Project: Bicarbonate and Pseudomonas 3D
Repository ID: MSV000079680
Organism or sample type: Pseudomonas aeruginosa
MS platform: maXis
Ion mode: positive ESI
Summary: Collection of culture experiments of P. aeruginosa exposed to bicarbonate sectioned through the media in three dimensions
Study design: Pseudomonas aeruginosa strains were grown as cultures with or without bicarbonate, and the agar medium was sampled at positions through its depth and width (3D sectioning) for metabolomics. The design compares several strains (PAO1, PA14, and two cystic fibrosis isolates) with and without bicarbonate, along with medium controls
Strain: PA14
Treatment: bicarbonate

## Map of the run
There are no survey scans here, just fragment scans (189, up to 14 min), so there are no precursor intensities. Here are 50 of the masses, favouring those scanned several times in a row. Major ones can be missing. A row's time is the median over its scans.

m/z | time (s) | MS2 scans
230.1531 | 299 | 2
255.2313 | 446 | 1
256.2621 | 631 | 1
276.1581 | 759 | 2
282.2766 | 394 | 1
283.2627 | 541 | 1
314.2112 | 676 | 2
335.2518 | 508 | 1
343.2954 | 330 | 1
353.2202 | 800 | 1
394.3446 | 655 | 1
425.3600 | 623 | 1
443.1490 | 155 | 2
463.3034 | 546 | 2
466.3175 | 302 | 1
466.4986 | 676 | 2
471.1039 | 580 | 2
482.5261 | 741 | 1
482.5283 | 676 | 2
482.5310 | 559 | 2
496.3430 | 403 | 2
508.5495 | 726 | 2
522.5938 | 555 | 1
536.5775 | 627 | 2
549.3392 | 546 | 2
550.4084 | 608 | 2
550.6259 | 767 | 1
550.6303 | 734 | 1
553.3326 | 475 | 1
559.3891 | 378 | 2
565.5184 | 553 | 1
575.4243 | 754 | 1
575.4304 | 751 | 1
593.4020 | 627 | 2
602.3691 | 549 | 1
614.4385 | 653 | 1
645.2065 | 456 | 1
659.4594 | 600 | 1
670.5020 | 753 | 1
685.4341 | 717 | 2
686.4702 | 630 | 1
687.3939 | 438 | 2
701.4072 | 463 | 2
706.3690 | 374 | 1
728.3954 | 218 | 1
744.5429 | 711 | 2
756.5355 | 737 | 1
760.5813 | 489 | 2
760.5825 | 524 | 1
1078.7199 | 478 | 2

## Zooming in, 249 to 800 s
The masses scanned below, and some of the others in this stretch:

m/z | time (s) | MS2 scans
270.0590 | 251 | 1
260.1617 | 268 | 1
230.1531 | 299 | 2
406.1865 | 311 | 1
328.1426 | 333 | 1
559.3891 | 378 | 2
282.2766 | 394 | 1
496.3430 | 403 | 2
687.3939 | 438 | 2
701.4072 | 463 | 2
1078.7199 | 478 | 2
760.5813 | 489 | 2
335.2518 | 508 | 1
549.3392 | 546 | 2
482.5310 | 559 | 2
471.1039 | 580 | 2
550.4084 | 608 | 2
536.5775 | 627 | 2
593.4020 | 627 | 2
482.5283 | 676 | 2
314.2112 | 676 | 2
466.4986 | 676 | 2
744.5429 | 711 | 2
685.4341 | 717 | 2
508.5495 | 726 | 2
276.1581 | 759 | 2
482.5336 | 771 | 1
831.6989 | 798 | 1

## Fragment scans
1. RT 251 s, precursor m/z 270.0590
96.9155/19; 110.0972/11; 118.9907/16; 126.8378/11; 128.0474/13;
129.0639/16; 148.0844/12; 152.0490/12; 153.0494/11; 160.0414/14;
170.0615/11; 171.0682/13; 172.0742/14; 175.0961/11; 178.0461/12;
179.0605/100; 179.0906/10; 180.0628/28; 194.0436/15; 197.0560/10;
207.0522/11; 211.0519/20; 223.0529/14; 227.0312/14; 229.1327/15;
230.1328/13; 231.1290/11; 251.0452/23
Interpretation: Ion formula probably C14H9N2O4+. The selected precursor is its M+1 isotope peak.

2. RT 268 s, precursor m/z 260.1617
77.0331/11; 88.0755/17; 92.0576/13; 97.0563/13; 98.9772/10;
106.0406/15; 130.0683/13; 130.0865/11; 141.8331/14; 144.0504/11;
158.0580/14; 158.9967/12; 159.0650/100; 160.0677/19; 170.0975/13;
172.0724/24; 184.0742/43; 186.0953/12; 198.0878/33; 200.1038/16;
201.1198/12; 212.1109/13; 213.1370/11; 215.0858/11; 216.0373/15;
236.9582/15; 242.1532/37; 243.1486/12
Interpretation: Low-mass fragments fit 88.0755 C4H10NO+.

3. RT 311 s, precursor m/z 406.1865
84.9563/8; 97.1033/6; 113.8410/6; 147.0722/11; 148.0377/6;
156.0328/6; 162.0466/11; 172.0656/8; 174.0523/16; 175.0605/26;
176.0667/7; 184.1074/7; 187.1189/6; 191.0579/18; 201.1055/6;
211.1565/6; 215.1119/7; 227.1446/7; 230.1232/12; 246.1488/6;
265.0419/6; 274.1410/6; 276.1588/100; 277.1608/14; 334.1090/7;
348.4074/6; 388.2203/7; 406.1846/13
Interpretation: Ion formula probably C21H28NO7+.
Fragment ions: 175.0605: C7H11O5+ | 191.0579: C10H9NO3+• | 246.1488: C15H20NO2+ | 276.1588: C16H22NO3+ | 406.1846: C21H28NO7+ precursor

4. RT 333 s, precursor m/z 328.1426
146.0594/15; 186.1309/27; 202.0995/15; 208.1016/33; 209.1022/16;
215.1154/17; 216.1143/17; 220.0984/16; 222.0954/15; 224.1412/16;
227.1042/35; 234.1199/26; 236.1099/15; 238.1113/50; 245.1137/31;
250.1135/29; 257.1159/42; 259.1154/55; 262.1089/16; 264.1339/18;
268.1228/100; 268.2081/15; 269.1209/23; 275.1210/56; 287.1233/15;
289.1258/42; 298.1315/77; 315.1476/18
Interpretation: Neutral losses: CH2O to 298.1315, C2H4O2 to 268.1228.

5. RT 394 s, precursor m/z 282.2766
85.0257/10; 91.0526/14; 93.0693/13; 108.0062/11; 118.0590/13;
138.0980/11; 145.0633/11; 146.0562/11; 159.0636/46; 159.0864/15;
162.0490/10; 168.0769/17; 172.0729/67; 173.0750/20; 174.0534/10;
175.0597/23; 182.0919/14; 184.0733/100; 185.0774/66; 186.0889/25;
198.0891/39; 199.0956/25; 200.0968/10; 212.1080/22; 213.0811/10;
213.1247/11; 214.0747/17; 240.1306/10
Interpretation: No annotation.

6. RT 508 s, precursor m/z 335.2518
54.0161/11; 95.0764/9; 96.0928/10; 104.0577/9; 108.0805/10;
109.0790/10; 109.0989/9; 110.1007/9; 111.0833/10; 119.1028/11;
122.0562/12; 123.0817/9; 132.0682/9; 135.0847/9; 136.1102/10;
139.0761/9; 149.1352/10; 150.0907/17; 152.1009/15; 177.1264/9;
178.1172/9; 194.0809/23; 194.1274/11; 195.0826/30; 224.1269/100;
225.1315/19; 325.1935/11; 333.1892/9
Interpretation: Low-mass fragments fit 108.0805 C7H10N+.

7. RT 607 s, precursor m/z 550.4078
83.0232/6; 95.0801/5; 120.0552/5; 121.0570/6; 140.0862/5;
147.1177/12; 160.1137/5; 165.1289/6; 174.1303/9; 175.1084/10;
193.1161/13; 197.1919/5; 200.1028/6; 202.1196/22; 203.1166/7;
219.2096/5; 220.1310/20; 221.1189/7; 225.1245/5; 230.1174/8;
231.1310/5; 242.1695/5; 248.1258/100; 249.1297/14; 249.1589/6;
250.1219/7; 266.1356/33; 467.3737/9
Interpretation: Low-mass fragments fit 147.1177 C11H15+, 83.0232 C3H3N2O+.

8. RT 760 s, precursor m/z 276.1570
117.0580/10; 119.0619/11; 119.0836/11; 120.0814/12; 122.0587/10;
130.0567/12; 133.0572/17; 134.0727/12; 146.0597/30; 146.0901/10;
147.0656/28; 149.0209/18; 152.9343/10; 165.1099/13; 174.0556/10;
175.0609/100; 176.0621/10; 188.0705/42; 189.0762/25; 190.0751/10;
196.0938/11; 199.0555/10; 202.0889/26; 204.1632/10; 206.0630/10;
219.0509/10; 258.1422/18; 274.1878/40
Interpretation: Ion formula probably C16H22NO3+. A better scan would help confirm this. Some main peaks are unassigned, so the spectrum may be mixed.

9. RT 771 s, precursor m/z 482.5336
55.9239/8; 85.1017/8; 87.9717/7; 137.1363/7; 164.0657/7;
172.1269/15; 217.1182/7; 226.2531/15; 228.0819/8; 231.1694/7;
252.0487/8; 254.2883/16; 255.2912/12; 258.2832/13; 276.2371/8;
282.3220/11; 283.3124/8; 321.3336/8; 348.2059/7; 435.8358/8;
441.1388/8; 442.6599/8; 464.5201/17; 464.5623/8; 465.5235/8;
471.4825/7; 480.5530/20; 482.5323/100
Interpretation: Composition C32H68NO+; not identified further. A better scan would help confirm this.

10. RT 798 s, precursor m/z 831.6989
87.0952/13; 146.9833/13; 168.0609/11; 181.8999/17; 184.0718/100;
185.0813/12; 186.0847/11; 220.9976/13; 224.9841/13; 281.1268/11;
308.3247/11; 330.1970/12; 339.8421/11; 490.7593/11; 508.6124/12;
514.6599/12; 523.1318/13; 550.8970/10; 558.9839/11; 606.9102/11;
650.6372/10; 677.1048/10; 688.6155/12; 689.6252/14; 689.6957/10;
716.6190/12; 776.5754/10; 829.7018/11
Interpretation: Ion formula probably C47H96N2O7P+. A better scan would help confirm this.

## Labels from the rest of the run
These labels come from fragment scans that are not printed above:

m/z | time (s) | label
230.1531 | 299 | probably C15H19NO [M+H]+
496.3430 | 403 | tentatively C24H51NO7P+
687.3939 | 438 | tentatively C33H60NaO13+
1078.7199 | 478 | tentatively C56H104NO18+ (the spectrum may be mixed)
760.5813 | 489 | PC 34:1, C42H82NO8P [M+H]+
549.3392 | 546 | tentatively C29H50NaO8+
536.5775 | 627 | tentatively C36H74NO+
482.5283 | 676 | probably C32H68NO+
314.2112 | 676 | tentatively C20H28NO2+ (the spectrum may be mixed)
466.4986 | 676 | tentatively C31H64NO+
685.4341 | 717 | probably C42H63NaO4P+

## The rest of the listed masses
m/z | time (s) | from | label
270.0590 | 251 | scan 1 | perhaps an isotope peak of C14H9N2O4+
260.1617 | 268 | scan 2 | not assigned
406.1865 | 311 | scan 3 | tentatively C21H28NO7+
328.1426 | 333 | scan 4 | not assigned
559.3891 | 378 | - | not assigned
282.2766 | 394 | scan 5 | not assigned
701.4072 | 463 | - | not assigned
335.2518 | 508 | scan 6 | not assigned
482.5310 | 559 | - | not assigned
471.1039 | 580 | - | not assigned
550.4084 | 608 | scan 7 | not assigned
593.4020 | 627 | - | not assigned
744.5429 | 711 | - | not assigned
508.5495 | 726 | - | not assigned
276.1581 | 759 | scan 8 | tentatively C16H22NO3+ (the spectrum may be mixed)
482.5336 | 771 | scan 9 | probably C32H68NO+
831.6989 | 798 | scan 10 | tentatively C47H96N2O7P+